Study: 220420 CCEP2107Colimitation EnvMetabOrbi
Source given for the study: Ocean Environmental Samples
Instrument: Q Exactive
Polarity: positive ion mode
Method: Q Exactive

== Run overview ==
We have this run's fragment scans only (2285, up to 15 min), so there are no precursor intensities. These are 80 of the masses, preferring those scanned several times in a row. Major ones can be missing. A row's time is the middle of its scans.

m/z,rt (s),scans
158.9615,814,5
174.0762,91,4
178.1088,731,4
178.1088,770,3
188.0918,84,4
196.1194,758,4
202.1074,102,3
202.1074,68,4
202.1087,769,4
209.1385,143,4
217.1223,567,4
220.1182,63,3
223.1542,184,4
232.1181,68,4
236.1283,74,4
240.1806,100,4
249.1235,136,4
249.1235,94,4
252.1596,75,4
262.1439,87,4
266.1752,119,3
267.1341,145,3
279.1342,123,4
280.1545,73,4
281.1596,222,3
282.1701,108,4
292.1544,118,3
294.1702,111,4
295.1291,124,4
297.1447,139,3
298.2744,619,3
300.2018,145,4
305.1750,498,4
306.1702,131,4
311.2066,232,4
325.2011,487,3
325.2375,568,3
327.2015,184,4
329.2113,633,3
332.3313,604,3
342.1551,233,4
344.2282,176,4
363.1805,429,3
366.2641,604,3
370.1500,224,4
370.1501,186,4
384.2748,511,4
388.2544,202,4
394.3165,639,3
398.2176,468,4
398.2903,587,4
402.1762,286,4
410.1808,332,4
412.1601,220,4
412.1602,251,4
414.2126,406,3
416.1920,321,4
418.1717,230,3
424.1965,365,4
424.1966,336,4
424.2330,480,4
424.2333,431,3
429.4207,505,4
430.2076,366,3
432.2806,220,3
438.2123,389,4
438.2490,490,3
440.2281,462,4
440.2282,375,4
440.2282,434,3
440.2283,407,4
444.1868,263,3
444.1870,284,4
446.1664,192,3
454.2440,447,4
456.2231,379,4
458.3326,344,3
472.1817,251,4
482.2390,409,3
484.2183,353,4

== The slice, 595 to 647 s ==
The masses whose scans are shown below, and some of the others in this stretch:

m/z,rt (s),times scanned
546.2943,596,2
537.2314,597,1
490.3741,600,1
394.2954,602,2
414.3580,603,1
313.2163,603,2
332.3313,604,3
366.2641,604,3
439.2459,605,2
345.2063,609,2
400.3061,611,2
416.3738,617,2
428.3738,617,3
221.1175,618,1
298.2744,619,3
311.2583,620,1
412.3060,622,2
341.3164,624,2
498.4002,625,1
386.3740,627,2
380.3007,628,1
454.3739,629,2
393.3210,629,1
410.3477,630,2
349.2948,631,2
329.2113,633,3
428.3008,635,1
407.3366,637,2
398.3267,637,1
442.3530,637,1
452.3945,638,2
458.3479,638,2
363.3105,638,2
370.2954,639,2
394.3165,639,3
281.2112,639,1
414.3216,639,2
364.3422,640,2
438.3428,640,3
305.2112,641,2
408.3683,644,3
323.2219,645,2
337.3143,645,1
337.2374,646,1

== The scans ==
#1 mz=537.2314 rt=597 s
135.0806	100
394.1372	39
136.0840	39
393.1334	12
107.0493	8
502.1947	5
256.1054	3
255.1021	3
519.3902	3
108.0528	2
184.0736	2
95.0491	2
C30H34NO8+; most likely C30H30O8 as [M+NH4]+. No structure assigned. What was isolated is the M+1 isotope of that ion. (p = 0.91)

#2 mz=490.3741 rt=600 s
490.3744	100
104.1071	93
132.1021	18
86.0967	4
The ion is C26H52NO7+. (p = 0.99).
Peaks:
86.0967 C5H12N+
104.1071 C5H14NO+
132.1021 C6H14NO2+
490.3744 C26H52NO7+ precursor

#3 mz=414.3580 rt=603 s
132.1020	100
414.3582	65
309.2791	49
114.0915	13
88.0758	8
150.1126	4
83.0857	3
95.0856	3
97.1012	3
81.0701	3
The ion is C24H48NO4+. (p = 1.00). Class: Fatty Acyls.
Peaks:
88.0758 C4H10NO+
114.0915 C6H12NO+
132.1020 C6H14NO2+
309.2791 C20H37O2+
414.3582 C24H48NO4+ precursor

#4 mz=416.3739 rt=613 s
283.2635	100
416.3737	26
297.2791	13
Best ion formula, uncertain: C24H50NO4+. (p = 0.71).
Peaks:
283.2635 C18H35O2+
297.2791 C19H37O2+
416.3737 C24H50NO4+ precursor

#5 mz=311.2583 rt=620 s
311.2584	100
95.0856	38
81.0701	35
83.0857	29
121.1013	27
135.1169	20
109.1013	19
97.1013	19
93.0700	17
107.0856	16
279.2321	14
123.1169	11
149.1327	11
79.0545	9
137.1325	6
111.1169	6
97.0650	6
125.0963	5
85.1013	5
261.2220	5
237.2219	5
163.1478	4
The ion is C19H35O3+. (p = 1.00).
Peaks:
79.0545 C6H7+
81.0701 C6H9+
83.0857 C6H11+
85.1013 C6H13+
93.0700 C7H9+
95.0856 C7H11+
97.0650 C6H9O+
97.1013 C7H13+
107.0856 C8H11+
109.1013 C8H13+
111.1169 C8H15+
121.1013 C9H13+
123.1169 C9H15+
125.0963 C8H13O+
135.1169 C10H15+
137.1325 C10H17+
149.1327 C11H17+
163.1478 C12H19+
237.2219 C16H29O+
261.2220 C18H29O+
279.2321 C18H31O2+
311.2584 C19H35O3+ precursor

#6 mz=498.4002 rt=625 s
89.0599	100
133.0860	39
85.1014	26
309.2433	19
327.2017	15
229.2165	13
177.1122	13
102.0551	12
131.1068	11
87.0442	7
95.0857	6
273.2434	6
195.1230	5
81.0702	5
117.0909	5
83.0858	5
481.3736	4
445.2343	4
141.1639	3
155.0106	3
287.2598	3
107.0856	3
C25H56NO8+; most likely C25H52O8 as [M+NH4]+. No structure assigned. (p = 0.95). Class: Organooxygen compounds.
Peaks:
81.0702 C6H9+
83.0858 C6H11+
85.1014 C6H13+
87.0442 C4H7O2+
89.0599 C4H9O2+
95.0857 C7H11+
117.0909 C6H13O2+
131.1068 C7H15O2+
133.0860 C6H13O3+
177.1122 C8H17O4+
195.1230 C8H19O5+
229.2165 C14H29O2+
273.2434 C16H33O3+
327.2017 C14H31O8+

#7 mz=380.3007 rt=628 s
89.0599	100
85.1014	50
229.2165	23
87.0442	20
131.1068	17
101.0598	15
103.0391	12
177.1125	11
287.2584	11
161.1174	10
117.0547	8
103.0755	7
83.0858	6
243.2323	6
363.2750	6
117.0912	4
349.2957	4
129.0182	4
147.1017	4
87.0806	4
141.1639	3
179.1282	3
C19H42NO6+; most likely C19H38O6 as [M+NH4]+. No structure assigned. (p = 0.92).
Peaks:
83.0858 C6H11+
85.1014 C6H13+
87.0442 C4H7O2+
89.0599 C4H9O2+
101.0598 C5H9O2+
103.0391 C4H7O3+
103.0755 C5H11O2+
117.0547 C5H9O3+
117.0912 C6H13O2+
129.0182 C5H5O4+
131.1068 C7H15O2+
147.1017 C7H15O3+
161.1174 C8H17O3+
177.1125 C8H17O4+
229.2165 C14H29O2+
243.2323 C15H31O2+
287.2584 C17H35O3+
363.2750 C19H39O6+

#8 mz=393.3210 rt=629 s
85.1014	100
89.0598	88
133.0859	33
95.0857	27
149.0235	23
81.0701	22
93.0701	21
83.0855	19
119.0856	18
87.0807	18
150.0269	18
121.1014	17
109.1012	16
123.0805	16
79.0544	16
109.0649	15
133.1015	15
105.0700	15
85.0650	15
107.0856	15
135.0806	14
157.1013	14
C21H45O6+; most likely C21H44O6 as [M+H]+. No structure assigned. (p = 0.92).
Peaks:
79.0544 C6H7+
81.0701 C6H9+
83.0855 C6H11+
85.0650 C5H9O+
85.1014 C6H13+
87.0807 C5H11O+
93.0701 C7H9+
95.0857 C7H11+
105.0700 C8H9+
107.0856 C8H11+
109.0649 C7H9O+
109.1012 C8H13+
119.0856 C9H11+
121.1014 C9H13+
123.0805 C8H11O+
133.1015 C10H13+
135.0806 C9H11O+
157.1013 C12H13+

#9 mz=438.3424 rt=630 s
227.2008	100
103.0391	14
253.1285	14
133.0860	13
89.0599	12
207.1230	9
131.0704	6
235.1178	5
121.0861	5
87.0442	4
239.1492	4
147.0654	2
C22H48NO7+; most likely C22H44O7 as [M+NH4]+. No structure assigned. (p = 0.96).
Peaks:
87.0442 C4H7O2+
89.0599 C4H9O2+
103.0391 C4H7O3+
121.0861 C5H13O3+
131.0704 C6H11O3+
133.0860 C6H13O3+
207.1230 C9H19O5+
227.2008 C14H27O2+
235.1178 C10H19O6+
253.1285 C10H21O7+

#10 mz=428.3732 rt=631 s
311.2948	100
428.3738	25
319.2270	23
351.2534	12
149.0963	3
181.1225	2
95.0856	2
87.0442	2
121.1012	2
Best ion formula, uncertain: C25H50NO4+. (p = 0.55).
Peaks:
311.2948 C20H39O2+
428.3738 C25H50NO4+ precursor

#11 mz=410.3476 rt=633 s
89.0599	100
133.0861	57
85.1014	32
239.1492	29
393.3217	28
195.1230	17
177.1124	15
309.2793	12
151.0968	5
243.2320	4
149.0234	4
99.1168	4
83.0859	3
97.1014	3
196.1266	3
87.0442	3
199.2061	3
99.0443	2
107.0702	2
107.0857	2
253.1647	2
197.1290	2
Elutes with scan 8, and the two masses fit one molecule, C21H44O6, as [M+H]+ there and [M+NH4]+ here. [M+NH4]+ of C21H44O6; a weak lead is 2-[2-[2-[2-(2-undecoxyethoxy)ethoxy]ethoxy]ethoxy]ethanol, CCCCCCCCCCCOCCOCCOCCOCCOCCO or something close to it. (p = 0.65).
Peaks:
85.1014 C6H13+
151.0968 C6H15O4+
195.1230 C8H19O5+
239.1492 C10H23O6+
309.2793 C20H37O2+
393.3217 C21H45O6+

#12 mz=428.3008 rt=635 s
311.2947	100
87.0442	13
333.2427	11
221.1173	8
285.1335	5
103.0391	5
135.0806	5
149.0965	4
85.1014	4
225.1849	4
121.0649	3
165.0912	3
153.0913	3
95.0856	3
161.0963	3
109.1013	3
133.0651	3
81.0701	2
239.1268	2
The ion is C23H42NO6+. (p = 0.95).
Peaks:
85.1014 C6H13+
87.0442 C4H7O2+
103.0391 C4H7O3+
135.0806 C9H11O+
149.0965 C10H13O+
221.1173 C13H17O3+
285.1335 C14H21O6+
311.2947 C20H39O2+
333.2427 C21H33O3+

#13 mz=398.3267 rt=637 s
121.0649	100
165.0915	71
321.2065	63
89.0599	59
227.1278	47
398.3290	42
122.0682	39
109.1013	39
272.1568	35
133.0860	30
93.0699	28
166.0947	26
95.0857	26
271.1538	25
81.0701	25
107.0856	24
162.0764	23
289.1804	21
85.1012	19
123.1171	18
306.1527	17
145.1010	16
The ion is C23H44NO4+. (p = 0.99).
Peaks:
81.0701 C6H9+
85.1012 C6H13+
93.0699 C7H9+
95.0857 C7H11+
107.0856 C8H11+
109.1013 C8H13+
121.0649 C8H9O+
123.1171 C9H15+
145.1010 C11H13+
162.0764 C6H12NO4+
165.0915 C10H13O2+
227.1278 C12H19O4+
398.3290 C23H44NO4+ precursor

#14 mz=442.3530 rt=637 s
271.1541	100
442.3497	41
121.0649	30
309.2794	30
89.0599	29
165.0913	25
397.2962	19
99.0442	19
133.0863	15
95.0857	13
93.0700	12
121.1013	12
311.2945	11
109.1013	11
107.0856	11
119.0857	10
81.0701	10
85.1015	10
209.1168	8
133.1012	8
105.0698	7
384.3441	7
The ion is C25H48NO5+. (p = 1.00).
Peaks:
81.0701 C6H9+
85.1015 C6H13+
93.0700 C7H9+
95.0857 C7H11+
99.0442 C5H7O2+
105.0698 C8H9+
107.0856 C8H11+
109.1013 C8H13+
119.0857 C9H11+
121.0649 C8H9O+
121.1013 C9H13+
133.1012 C10H13+
165.0913 C10H13O2+
209.1168 C12H17O3+
271.1541 C14H23O5+
309.2794 C20H37O2+
311.2945 C20H39O2+
397.2962 C23H41O5+
442.3497 C25H48NO5+ precursor

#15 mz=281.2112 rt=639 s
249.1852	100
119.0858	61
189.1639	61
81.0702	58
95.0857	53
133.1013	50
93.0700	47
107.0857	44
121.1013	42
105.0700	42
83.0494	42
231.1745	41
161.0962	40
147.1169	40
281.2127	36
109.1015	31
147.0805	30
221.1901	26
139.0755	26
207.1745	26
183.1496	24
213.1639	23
The ion is C17H29O3+. (p = 1.00).
Peaks:
81.0702 C6H9+
83.0494 C5H7O+
93.0700 C7H9+
95.0857 C7H11+
105.0700 C8H9+
107.0857 C8H11+
109.1015 C8H13+
119.0858 C9H11+
121.1013 C9H13+
133.1013 C10H13+
139.0755 C8H11O2+
147.0805 C10H11O+
147.1169 C11H15+
189.1639 C14H21+
207.1745 C14H23O+
213.1639 C16H21+
221.1901 C15H25O+
231.1745 C16H23O+
249.1852 C16H25O2+
281.2127 C17H29O3+ precursor

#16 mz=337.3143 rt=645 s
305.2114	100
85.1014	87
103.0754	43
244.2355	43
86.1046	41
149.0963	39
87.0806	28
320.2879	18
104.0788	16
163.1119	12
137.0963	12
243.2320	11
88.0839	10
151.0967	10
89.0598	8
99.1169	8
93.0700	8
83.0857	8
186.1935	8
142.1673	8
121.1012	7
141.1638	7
Mass differences fit NH3 to 320.2879. Small ions: 137.0963 C9H13O+, 121.1012 C9H13+, 103.0754 C5H11O2+, 99.1169 C7H15+, 93.0700 C7H9+, 89.0598 C4H9O2+, 87.0806 C5H11O+, 85.1014 C6H13+, 83.0857 C6H11+. No formula scored well. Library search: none.

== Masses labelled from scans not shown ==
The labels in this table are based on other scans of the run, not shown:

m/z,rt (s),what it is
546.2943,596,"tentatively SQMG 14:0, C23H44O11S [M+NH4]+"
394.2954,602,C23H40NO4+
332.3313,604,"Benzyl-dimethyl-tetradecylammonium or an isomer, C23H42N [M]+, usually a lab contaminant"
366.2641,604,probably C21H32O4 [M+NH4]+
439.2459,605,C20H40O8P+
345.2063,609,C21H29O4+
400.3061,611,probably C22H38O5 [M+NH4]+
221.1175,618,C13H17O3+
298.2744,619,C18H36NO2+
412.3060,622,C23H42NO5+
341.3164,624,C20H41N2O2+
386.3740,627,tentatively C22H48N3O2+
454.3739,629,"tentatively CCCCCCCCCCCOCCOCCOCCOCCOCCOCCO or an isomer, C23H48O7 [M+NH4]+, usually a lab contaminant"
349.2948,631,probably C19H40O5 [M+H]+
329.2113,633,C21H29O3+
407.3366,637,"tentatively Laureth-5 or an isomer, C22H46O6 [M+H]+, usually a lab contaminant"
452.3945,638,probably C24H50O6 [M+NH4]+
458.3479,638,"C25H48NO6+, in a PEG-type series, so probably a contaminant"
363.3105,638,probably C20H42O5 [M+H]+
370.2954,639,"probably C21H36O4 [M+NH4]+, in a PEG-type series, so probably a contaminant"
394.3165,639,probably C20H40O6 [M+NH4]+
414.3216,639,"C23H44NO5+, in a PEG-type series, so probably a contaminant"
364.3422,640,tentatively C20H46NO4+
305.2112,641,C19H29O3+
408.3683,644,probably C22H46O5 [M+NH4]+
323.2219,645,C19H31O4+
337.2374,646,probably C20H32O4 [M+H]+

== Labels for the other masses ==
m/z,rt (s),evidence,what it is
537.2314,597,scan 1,perhaps an isotope peak of C30H34NO8+
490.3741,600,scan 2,C26H52NO7+
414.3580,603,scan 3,C24H48NO4+
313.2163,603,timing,probably [M+H-2H2O]+ of the molecule that gives 366.2641 (C21H32O4)
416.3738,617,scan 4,tentatively C24H50NO4+
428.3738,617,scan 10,tentatively C25H50NO4+
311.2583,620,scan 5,C19H35O3+
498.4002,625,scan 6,probably C25H52O8 [M+NH4]+
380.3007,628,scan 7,probably C19H38O6 [M+NH4]+
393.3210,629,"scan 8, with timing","probably [M+H]+ of the molecule that gives 410.3477 (C21H44O6), usually a lab contaminant"
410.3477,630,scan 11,"tentatively 2-[2-[2-[2-(2-undecoxyethoxy)ethoxy]ethoxy]ethoxy]ethanol or an isomer, C21H44O6 [M+NH4]+, usually a lab contaminant"
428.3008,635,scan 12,C23H42NO6+
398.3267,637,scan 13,C23H44NO4+
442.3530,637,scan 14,C25H48NO5+
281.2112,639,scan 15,C17H29O3+
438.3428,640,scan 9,probably C22H44O7 [M+NH4]+
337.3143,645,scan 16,no label

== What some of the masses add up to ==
- At 604 s, 2 masses probably come from one molecule, C21H32O4: 366.2641 [M+NH4]+ and 313.2163 [M+H-2H2O]+.
- At 630 s, 2 masses probably come from one molecule, tentatively 2-[2-[2-[2-(2-undecoxyethoxy)ethoxy]ethoxy]ethoxy]ethanol or an isomer (C21H44O6), usually a lab contaminant: 410.3477 [M+NH4]+ and 393.3210 [M+H]+.